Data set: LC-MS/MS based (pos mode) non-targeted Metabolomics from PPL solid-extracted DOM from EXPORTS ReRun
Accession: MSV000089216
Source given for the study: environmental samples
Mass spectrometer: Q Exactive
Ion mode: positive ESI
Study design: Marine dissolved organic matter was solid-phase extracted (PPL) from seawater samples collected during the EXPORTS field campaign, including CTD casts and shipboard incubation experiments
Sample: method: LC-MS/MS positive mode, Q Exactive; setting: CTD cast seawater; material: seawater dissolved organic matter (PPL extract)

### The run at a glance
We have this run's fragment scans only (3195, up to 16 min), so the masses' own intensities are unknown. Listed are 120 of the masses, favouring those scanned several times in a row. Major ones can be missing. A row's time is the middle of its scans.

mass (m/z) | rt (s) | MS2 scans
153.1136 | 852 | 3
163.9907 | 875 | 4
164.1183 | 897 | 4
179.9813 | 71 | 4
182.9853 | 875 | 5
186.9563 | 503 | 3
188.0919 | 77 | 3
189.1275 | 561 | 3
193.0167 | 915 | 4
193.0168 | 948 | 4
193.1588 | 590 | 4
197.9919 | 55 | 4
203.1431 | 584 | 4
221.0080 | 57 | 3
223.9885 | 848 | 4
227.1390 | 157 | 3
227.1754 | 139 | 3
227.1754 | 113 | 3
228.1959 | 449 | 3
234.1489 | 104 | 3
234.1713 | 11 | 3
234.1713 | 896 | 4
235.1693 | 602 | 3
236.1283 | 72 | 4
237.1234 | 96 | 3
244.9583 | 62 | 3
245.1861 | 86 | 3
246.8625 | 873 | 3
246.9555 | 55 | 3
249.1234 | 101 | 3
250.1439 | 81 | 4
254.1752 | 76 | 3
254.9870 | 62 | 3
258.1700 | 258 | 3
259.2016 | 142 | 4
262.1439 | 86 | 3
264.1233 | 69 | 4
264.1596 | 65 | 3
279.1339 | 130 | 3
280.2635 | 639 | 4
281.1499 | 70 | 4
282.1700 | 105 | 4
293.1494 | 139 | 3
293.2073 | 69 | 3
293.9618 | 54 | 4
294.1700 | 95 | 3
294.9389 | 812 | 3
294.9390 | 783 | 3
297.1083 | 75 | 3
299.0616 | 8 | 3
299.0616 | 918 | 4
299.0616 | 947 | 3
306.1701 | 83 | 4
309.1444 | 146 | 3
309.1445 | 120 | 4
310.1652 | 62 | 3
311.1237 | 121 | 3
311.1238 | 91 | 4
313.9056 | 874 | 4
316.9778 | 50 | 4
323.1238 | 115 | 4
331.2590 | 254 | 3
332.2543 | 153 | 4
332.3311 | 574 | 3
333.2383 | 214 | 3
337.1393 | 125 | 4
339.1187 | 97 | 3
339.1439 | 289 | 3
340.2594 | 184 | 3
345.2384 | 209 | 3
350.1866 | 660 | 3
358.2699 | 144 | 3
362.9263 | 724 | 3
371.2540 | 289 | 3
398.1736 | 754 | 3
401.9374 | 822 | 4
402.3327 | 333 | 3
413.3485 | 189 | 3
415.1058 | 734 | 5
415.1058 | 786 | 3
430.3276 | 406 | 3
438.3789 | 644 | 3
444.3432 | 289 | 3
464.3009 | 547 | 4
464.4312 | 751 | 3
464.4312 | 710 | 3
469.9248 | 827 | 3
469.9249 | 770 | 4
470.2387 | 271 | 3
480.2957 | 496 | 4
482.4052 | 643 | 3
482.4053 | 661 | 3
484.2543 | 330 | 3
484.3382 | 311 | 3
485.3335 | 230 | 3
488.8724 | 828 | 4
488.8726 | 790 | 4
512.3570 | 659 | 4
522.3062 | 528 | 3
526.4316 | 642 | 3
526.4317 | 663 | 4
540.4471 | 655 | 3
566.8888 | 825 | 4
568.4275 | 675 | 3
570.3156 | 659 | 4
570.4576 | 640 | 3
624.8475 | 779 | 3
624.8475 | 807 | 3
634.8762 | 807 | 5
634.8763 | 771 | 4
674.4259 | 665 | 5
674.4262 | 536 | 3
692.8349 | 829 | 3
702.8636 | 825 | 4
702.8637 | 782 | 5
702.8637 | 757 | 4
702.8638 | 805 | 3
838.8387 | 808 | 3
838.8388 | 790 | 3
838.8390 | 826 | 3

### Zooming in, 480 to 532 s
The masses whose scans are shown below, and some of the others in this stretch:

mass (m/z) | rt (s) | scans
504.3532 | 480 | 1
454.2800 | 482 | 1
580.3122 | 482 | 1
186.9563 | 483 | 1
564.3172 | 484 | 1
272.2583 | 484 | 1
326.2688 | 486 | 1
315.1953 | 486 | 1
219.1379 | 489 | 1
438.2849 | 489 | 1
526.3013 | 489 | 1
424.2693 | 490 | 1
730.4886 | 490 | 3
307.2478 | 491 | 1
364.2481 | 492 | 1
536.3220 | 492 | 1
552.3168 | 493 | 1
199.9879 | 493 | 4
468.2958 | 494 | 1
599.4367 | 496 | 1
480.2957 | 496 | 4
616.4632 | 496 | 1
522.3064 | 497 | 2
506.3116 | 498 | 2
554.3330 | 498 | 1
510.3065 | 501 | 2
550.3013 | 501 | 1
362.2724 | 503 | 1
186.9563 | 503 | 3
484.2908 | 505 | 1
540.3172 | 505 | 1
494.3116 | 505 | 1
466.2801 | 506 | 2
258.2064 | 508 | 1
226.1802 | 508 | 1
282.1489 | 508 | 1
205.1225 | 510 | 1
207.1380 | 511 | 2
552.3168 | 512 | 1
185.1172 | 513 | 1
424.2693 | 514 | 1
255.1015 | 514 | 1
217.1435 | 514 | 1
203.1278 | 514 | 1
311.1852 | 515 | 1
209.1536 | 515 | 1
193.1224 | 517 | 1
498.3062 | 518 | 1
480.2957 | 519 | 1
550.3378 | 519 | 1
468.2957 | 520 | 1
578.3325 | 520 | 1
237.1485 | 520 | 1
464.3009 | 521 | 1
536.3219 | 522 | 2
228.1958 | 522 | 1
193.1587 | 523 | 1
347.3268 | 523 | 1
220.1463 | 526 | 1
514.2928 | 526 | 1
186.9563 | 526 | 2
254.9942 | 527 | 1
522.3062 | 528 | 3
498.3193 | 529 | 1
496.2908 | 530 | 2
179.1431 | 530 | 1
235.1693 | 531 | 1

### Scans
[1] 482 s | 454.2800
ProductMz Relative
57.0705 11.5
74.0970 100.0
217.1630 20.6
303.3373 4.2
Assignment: Best ion formula, uncertain: C24H40NO7+. This scan alone may not settle the call.
Peaks:
- 57.0705 C4H9+
- 74.0970 C4H12N+

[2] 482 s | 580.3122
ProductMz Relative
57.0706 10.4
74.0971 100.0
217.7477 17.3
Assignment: Small ions: 74.0971 C4H12N+. Ranked ion formulas (unconfirmed): C30H46NO10+ 0.16. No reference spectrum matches.

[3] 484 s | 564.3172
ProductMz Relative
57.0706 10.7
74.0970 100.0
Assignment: Small ions: 74.0970 C4H12N+. Ranked ion formulas (unconfirmed): C30H46NO9+ 0.46. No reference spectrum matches.

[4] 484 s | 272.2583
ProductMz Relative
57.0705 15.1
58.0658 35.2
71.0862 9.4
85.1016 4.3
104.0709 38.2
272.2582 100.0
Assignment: [M+H]+ of C16H33NO2; probably 2-(Dodecyldimethylammonio)acetate, CCCCCCCCCCCC[N+](C)(C)CC(=O)[O-] or a near isomer. Class: Carboxylic acids and derivatives.
Peaks:
- 57.0705 C4H9+
- 58.0658 C3H8N+
- 71.0862 C5H11+
- 85.1016 C6H13+
- 104.0709 C4H10NO2+
- 272.2582 precursor

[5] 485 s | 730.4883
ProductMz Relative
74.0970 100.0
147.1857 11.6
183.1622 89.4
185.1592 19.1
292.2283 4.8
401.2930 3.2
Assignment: Ranked ion formulas (unconfirmed): C42H68NO9+ 0.54. If right, neutral C42H67NO9, [M+H]+. Assuming C42H68NO9+: assigned ions: 292.2283 C18H30NO2+, 74.0970 C4H12N+. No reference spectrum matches.

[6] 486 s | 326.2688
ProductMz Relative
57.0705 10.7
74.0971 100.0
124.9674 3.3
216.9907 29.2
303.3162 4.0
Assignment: Composition C19H36NO3+; not identified further.
Peaks:
- 57.0705 C4H9+
- 74.0971 C4H12N+

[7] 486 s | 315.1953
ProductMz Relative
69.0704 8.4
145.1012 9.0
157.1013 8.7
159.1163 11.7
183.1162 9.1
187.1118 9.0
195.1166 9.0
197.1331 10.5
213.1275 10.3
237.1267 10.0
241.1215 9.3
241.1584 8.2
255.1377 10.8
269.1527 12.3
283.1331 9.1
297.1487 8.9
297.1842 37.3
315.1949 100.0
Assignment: Composition C20H27O3+; not identified further.

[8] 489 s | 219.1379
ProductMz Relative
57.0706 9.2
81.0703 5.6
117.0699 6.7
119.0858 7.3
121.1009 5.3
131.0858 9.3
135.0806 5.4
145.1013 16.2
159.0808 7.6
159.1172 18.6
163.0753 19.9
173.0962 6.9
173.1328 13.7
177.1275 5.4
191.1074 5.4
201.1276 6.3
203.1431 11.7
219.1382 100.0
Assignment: Composition C14H19O2+; not identified further.
Peaks:
- 57.0706 C4H9+
- 81.0703 C6H9+
- 117.0699 C9H9+
- 119.0858 C9H11+
- 121.1009 C9H13+ loss of C5H6O2
- 131.0858 C10H11+ loss of C4H8O2
- 135.0806 C9H11O+ loss of C5H8O
- 145.1013 C11H13+ loss of C3H6O2
- 159.0808 C11H11O+ loss of C3H8O
- 159.1172 C12H15+ loss of C2H4O2
- 163.0753 C10H11O2+ loss of C4H8
- 173.0962 C12H13O+ loss of C2H6O
- 173.1328 C13H17+ loss of CH2O2
- 177.1275 C12H17O+ loss of C2H2O
- 191.1074 C12H15O2+ loss of C2H4
- 201.1276 C14H17O+ loss of H2O
- 219.1382 precursor

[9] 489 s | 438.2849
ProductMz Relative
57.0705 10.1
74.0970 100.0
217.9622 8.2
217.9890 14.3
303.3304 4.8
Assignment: Best ion formula, uncertain: C24H40NO6+. This scan alone may not settle the call.
Peaks:
- 57.0705 C4H9+
- 74.0970 C4H12N+

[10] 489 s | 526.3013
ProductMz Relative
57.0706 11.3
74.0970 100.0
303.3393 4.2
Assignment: Best ion formula, uncertain: C27H44NO9+. This ion alone may not settle the call.
Peaks:
- 57.0706 C4H9+
- 74.0970 C4H12N+

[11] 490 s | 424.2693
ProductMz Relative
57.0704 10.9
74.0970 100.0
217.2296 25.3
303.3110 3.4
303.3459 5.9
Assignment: Best ion formula, uncertain: C23H38NO6+. This scan alone may not settle the call.
Peaks:
- 57.0704 C4H9+
- 74.0970 C4H12N+

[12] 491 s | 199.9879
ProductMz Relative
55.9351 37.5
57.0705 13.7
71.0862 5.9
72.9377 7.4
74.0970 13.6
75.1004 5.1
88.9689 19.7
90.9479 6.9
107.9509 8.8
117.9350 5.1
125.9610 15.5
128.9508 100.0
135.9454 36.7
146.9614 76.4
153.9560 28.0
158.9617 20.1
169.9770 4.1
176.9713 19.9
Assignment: Likely inorganic or metal-containing ion.

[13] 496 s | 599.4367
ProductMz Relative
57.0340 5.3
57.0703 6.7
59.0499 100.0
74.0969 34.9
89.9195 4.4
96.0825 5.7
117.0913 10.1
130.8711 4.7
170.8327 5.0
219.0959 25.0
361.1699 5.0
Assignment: [M+H]+ of C30H62O11; probably PPG (10), CC(O)COC(C)COC(C)COC(C)COC(C)COC(C)COC(C)COC(C)COC(C)COC(C)CO or a near isomer.
Candidates for C30H62O11 [M+H]+, with the chance of each:
- PPG (10), CC(O)COC(C)COC(C)COC(C)COC(C)COC(C)COC(C)COC(C)COC(C)COC(C)CO 44%
- CC(O)COC(C)COC(C)COC(C)COC(C)COCC(C)OCC(C)OCC(C)OCC(C)OCC(C)O 11%
- something else 45%
Peaks:
- 57.0340 C3H5O+
- 57.0703 C4H9+
- 59.0499 C3H7O+
- 117.0913 C6H13O2+

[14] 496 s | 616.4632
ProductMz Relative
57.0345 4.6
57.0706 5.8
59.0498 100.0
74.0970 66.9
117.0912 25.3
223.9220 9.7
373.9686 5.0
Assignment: Comes out with scan 13, and the two masses fit one molecule, C30H62O11, as [M+H]+ there and [M+NH4]+ here. The ion is then C30H66NO11+.
Peaks:
- 57.0345 C3H5O+
- 57.0706 C4H9+
- 59.0498 C3H7O+
- 117.0912 C6H13O2+

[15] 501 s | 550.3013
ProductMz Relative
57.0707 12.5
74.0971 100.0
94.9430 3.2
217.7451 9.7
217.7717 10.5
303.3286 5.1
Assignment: Small ions: 74.0971 C4H12N+. Ranked ion formulas (unconfirmed): C29H44NO9+ 0.13. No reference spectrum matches.

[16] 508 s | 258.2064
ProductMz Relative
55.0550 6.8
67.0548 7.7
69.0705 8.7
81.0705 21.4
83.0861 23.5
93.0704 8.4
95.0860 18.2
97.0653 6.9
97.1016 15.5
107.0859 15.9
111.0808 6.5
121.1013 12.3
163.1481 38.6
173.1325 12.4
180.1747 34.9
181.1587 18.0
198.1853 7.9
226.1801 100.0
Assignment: Ion C14H28NO3+, likely [M+H]+ of C14H27NO3; structure open.
Candidates for C14H27NO3 [M+H]+, with the chance of each:
- COC(=O)CCCCCCCCCCCC(N)=O (in silico) 9%
- 14-amino-14-oxotetradecanoic acid, NC(=O)CCCCCCCCCCCCC(=O)O (in silico) 3%
- something else 88%
Peaks:
- 55.0550 C4H7+
- 67.0548 C5H7+
- 69.0705 C5H9+
- 81.0705 C6H9+
- 83.0861 C6H11+
- 93.0704 C7H9+
- 95.0860 C7H11+
- 97.0653 C6H9O+
- 97.1016 C7H13+
- 107.0859 C8H11+
- 111.0808 C7H11O+
- 121.1013 C9H13+
- 163.1481 C12H19+
- 173.1325 C13H17+
- 180.1747 C12H22N+ loss of C2H6O3
- 181.1587 C12H21O+ loss of C2H7NO2
- 198.1853 C12H24NO+ loss of C2H4O2
- 226.1801 C13H24NO2+ loss of CH4O

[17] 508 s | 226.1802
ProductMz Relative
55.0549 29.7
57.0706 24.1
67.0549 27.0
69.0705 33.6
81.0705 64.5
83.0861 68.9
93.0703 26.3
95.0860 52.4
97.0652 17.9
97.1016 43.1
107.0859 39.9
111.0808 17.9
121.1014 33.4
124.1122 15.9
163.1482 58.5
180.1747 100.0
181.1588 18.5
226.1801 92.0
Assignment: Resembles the [M+H-H2O]+ spectrum of FA 13:1;O2 (m/z 227.1642); the precursor differs by +HN -O. Ion formula C13H24NO2+. Probably O replaced by NH (such as acid to amide); the site is not known. The link is tentative.
Peaks:
- 55.0549 C4H7+
- 57.0706 C4H9+
- 67.0549 C5H7+
- 69.0705 C5H9+
- 81.0705 C6H9+
- 83.0861 C6H11+
- 93.0703 C7H9+
- 95.0860 C7H11+
- 97.0652 C6H9O+
- 97.1016 C7H13+
- 107.0859 C8H11+
- 111.0808 C7H11O+
- 121.1014 C9H13+
- 124.1122 C8H14N+
- 163.1482 C12H19+ loss of CH5NO2
- 180.1747 C12H22N+ loss of CH2O2
- 181.1588 C12H21O+ loss of CH3NO
- 226.1801 precursor

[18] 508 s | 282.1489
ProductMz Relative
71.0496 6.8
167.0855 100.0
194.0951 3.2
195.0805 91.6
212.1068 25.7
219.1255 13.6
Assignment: Ion C18H20NO2+, likely [M+H]+ of C18H19NO2; structure open.
Candidates for C18H19NO2 [M+H]+, with the chance of each:
- CCCC(=O)NC(C(=O)c1ccccc1)c1ccccc1 (in silico) 7%
- 2-methyl-N-(2-oxo-1,2-diphenylethyl)propanamide, CC(C)C(=O)NC(C(=O)c1ccccc1)c1ccccc1 5%
- something else 88%
Peaks:
- 71.0496 C4H7O+
- 167.0855 C13H11+
- 195.0805 C14H11O+ loss of C4H9NO
- 212.1068 C14H14NO+ loss of C4H6O
- 219.1255 C13H17NO2+•

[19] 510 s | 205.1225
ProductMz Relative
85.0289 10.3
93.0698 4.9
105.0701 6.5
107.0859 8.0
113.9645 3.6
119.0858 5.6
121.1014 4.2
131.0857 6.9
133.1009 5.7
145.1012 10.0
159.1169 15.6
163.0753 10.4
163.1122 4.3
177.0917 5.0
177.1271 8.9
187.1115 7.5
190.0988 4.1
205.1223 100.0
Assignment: Composition C13H17O2+; not identified further.
Peaks:
- 85.0289 C4H5O2+
- 93.0698 C7H9+
- 105.0701 C8H9+
- 107.0859 C8H11+ loss of C5H6O2
- 119.0858 C9H11+ loss of C4H6O2
- 121.1014 C9H13+ loss of C4H4O2
- 131.0857 C10H11+ loss of C3H6O2
- 133.1009 C10H13+ loss of C3H4O2
- 145.1012 C11H13+ loss of C2H4O2
- 159.1169 C12H15+ loss of CH2O2
- 163.0753 C10H11O2+ loss of C3H6
- 163.1122 C11H15O+ loss of C2H2O
- 177.0917 C11H13O2+ loss of C2H4
- 177.1271 C12H17O+ loss of CO
- 187.1115 C13H15O+ loss of H2O
- 190.0988 C12H14O2+•
- 205.1223 precursor

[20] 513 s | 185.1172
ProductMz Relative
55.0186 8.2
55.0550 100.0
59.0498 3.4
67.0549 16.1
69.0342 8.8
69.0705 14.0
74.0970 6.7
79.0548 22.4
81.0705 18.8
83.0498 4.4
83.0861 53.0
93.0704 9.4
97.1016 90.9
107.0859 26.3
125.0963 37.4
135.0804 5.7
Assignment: Composition C10H17O3+; not identified further.
Peaks:
- 55.0186 C3H3O+
- 55.0550 C4H7+
- 67.0549 C5H7+
- 69.0342 C4H5O+
- 69.0705 C5H9+
- 79.0548 C6H7+
- 81.0705 C6H9+
- 83.0498 C5H7O+
- 83.0861 C6H11+
- 93.0704 C7H9+ loss of C3H8O3
- 97.1016 C7H13+ loss of C3H4O3
- 107.0859 C8H11+ loss of C2H6O3
- 125.0963 C8H13O+ loss of C2H4O2
- 135.0804 C9H11O+

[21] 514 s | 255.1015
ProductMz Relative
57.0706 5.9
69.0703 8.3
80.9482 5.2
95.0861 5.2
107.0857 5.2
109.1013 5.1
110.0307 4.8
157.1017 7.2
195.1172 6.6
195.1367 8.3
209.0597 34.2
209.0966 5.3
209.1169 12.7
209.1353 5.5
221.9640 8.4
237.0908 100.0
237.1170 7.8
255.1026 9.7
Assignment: Ion C16H15O3+, likely [M+H]+ of C16H14O3; structure open.
Peaks:
- 57.0706 C4H9+
- 69.0703 C5H9+
- 107.0857 C8H11+
- 157.1017 C12H13+ loss of C4H2O3
- 209.0597 C14H9O2+ loss of C2H6O
- 209.0966 C15H13O+ loss of CH2O2
- 237.0908 C16H13O2+ loss of H2O
- 255.1026 precursor

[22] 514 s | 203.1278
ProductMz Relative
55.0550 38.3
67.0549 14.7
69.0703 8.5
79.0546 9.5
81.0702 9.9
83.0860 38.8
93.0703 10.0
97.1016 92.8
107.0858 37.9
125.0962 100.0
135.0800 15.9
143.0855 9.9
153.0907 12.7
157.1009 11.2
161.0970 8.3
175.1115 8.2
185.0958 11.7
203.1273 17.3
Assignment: Composition C10H19O4+; not identified further. May be an in-source fragment.
Peaks:
- 55.0550 C4H7+
- 67.0549 C5H7+
- 69.0703 C5H9+
- 79.0546 C6H7+
- 81.0702 C6H9+
- 83.0860 C6H11+
- 93.0703 C7H9+
- 97.1016 C7H13+
- 107.0858 C8H11+
- 125.0962 C8H13O+ loss of C2H6O3
- 135.0800 C9H11O+
- 153.0907 C9H13O2+
- 203.1273 precursor

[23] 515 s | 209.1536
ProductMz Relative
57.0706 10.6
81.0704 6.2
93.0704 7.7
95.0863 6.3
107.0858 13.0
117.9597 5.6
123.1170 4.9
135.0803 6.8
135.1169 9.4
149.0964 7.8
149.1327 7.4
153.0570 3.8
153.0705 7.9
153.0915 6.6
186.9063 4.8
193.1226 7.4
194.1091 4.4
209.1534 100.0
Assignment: Composition C13H21O2+; not identified further.
Peaks:
- 57.0706 C4H9+
- 81.0704 C6H9+
- 93.0704 C7H9+
- 95.0863 C7H11+
- 107.0858 C8H11+
- 123.1170 C9H15+ loss of C4H6O2
- 135.0803 C9H11O+ loss of C4H10O
- 135.1169 C10H15+ loss of C3H6O2
- 149.0964 C10H13O+ loss of C3H8O
- 149.1327 C11H17+ loss of C2H4O2
- 153.0915 C9H13O2+ loss of C4H8
- 193.1226 C12H17O2+ loss of CH4
- 209.1534 precursor

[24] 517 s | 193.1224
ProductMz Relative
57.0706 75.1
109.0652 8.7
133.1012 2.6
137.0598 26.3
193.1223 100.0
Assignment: Ion C12H17O2+, likely [M+H]+ of C12H16O2; structure open.
Candidates for C12H16O2 [M+H]+, with the chance of each:
- 3-tert-butyl-4-methoxybenzaldehyde, COc1ccc(C=O)cc1C(C)(C)C 10%
- 5-tert-butyl-2-methoxybenzaldehyde, COc1ccc(C(C)(C)C)cc1C=O 5%
- something else 85%
Peaks:
- 57.0706 C4H9+
- 109.0652 C7H9O+ loss of C5H8O
- 137.0598 C8H9O2+ loss of C4H8
- 193.1223 precursor

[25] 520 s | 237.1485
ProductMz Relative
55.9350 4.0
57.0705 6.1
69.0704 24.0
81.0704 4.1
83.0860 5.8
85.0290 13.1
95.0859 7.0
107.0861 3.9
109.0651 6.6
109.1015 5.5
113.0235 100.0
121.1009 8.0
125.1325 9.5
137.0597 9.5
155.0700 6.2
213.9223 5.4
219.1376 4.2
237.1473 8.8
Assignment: Composition C14H21O3+; not identified further.
Peaks:
- 57.0705 C4H9+
- 69.0704 C5H9+
- 81.0704 C6H9+
- 83.0860 C6H11+
- 85.0290 C4H5O2+
- 95.0859 C7H11+
- 109.0651 C7H9O+
- 109.1015 C8H13+
- 113.0235 C5H5O3+
- 121.1009 C9H13+
- 125.1325 C9H17+
- 137.0597 C8H9O2+
- 155.0700 C8H11O3+ loss of C6H10
- 219.1376 C14H19O2+ loss of H2O
- 237.1473 precursor

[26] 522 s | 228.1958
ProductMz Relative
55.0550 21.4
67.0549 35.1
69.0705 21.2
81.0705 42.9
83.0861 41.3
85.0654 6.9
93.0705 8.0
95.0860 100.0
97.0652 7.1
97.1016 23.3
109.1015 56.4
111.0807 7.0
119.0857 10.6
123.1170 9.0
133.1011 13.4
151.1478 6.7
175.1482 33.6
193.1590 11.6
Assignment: Composition C13H26NO2+; not identified further.
Peaks:
- 55.0550 C4H7+
- 67.0549 C5H7+
- 69.0705 C5H9+
- 81.0705 C6H9+
- 83.0861 C6H11+
- 85.0654 C5H9O+
- 93.0705 C7H9+
- 95.0860 C7H11+
- 97.0652 C6H9O+
- 97.1016 C7H13+
- 109.1015 C8H13+
- 111.0807 C7H11O+
- 119.0857 C9H11+
- 123.1170 C9H15+
- 133.1011 C10H13+
- 151.1478 C11H19+ loss of C2H7NO2
- 175.1482 C13H19+ loss of 2 H2O + NH3
- 193.1590 C13H21O+ loss of H2O + NH3

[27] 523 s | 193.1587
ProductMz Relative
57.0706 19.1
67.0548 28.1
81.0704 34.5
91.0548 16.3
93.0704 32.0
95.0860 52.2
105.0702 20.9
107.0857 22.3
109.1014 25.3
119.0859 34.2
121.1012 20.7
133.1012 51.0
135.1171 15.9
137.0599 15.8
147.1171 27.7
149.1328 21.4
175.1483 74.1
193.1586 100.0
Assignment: Composition C13H21O+; not identified further. May be an in-source fragment.
Peaks:
- 57.0706 C4H9+
- 67.0548 C5H7+
- 81.0704 C6H9+
- 91.0548 C7H7+
- 93.0704 C7H9+
- 95.0860 C7H11+ loss of C6H10O
- 105.0702 C8H9+ loss of C5H12O
- 107.0857 C8H11+ loss of C5H10O
- 109.1014 C8H13+ loss of C5H8O
- 119.0859 C9H11+ loss of C4H10O
- 121.1012 C9H13+ loss of C4H8O
- 133.1012 C10H13+ loss of C3H8O
- 135.1171 C10H15+ loss of C3H6O
- 147.1171 C11H15+ loss of C2H6O
- 149.1328 C11H17+ loss of C2H4O
- 175.1483 C13H19+ loss of H2O
- 193.1586 precursor

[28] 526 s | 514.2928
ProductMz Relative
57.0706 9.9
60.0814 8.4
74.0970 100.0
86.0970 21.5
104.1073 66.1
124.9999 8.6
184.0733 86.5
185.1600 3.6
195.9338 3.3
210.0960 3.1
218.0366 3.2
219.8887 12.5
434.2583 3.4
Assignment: LPC 18:5, C26H44NO7P, [M+H]+; lysophosphatidylcholine by its class-specific fragments.
Peaks:
- 57.0706 C4H9+
- 60.0814 C3H10N+
- 74.0970 C4H12N+
- 86.0970 C5H12N+
- 104.1073 C5H14NO+
- 124.9999 C2H6O4P+
- 184.0733 C5H15NO4P+

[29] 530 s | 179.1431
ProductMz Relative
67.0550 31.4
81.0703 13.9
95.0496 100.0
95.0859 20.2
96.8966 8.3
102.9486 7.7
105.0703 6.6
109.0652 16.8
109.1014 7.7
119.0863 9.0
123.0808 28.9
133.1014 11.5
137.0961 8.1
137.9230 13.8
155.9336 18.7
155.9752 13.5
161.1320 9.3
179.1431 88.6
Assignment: Composition C12H19O+; not identified further.
Peaks:
- 67.0550 C5H7+
- 81.0703 C6H9+ loss of C6H10O
- 95.0496 C6H7O+ loss of C6H12
- 95.0859 C7H11+ loss of C5H8O
- 105.0703 C8H9+ loss of C4H10O
- 109.0652 C7H9O+ loss of C5H10
- 109.1014 C8H13+ loss of C4H6O
- 119.0863 C9H11+ loss of C3H8O
- 123.0808 C8H11O+ loss of C4H8
- 133.1014 C10H13+ loss of C2H6O
- 137.0961 C9H13O+ loss of C3H6
- 161.1320 C12H17+ loss of H2O
- 179.1431 precursor

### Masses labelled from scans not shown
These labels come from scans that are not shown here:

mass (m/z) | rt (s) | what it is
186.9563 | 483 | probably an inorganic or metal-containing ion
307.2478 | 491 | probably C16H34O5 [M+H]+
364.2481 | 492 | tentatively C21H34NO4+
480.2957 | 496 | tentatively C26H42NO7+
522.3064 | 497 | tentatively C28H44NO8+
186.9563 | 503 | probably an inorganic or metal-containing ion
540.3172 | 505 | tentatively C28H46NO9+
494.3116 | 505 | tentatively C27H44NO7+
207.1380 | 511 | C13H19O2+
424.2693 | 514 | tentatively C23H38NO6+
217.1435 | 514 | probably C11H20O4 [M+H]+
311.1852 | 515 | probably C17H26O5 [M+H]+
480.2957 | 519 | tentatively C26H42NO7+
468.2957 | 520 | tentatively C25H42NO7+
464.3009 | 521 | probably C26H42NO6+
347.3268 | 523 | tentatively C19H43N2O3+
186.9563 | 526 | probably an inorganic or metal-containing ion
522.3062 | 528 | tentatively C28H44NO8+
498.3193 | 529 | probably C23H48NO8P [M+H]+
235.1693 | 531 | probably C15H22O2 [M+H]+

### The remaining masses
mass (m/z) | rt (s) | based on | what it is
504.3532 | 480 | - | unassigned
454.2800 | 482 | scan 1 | tentatively C24H40NO7+
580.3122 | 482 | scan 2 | unassigned
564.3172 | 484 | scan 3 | unassigned
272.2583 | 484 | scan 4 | likely 2-(Dodecyldimethylammonio)acetate or an isomer, C16H33NO2 [M+H]+, usually a lab contaminant
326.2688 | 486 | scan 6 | C19H36NO3+
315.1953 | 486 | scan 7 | probably C20H27O3+
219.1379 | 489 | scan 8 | C14H19O2+
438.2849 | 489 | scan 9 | tentatively C24H40NO6+
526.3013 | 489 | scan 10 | tentatively C27H44NO9+
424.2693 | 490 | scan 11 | tentatively C23H38NO6+
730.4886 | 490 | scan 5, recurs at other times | unassigned (perhaps background, or a peak's tail)
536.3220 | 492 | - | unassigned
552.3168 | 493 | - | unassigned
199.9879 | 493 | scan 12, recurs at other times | probably an inorganic or metal-containing ion (perhaps background, or a peak's tail)
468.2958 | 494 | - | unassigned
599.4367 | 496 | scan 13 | likely PPG (10) or an isomer, C30H62O11 [M+H]+, usually a lab contaminant
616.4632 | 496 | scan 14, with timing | probably [M+NH4]+ of the molecule that gives 599.4367 (likely PPG (10) or an isomer), usually a lab contaminant
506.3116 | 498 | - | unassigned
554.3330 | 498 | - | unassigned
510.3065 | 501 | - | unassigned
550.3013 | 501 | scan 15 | unassigned
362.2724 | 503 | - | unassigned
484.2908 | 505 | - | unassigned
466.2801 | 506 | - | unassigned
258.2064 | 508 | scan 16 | probably C14H27NO3 [M+H]+
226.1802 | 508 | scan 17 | C13H24NO2+
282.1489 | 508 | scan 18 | probably C18H19NO2 [M+H]+
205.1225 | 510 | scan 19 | C13H17O2+
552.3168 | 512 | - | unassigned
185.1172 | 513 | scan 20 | C10H17O3+
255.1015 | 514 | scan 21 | probably C16H14O3 [M+H]+
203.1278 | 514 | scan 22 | C10H19O4+
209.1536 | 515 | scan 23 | C13H21O2+
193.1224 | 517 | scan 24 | probably C12H16O2 [M+H]+
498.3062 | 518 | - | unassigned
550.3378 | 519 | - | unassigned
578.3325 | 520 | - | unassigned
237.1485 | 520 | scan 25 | C14H21O3+
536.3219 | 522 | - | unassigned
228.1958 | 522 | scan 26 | C13H26NO2+
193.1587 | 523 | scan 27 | C13H21O+
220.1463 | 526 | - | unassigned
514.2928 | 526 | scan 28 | LPC 18:5, C26H44NO7P [M+H]+
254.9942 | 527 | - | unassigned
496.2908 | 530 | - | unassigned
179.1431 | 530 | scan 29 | C12H19O+

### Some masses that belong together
- At 496 s, 2 masses probably come from one molecule, likely PPG (10) or an isomer (C30H62O11), usually a lab contaminant: 599.4367 [M+H]+ and 616.4632 [M+NH4]+.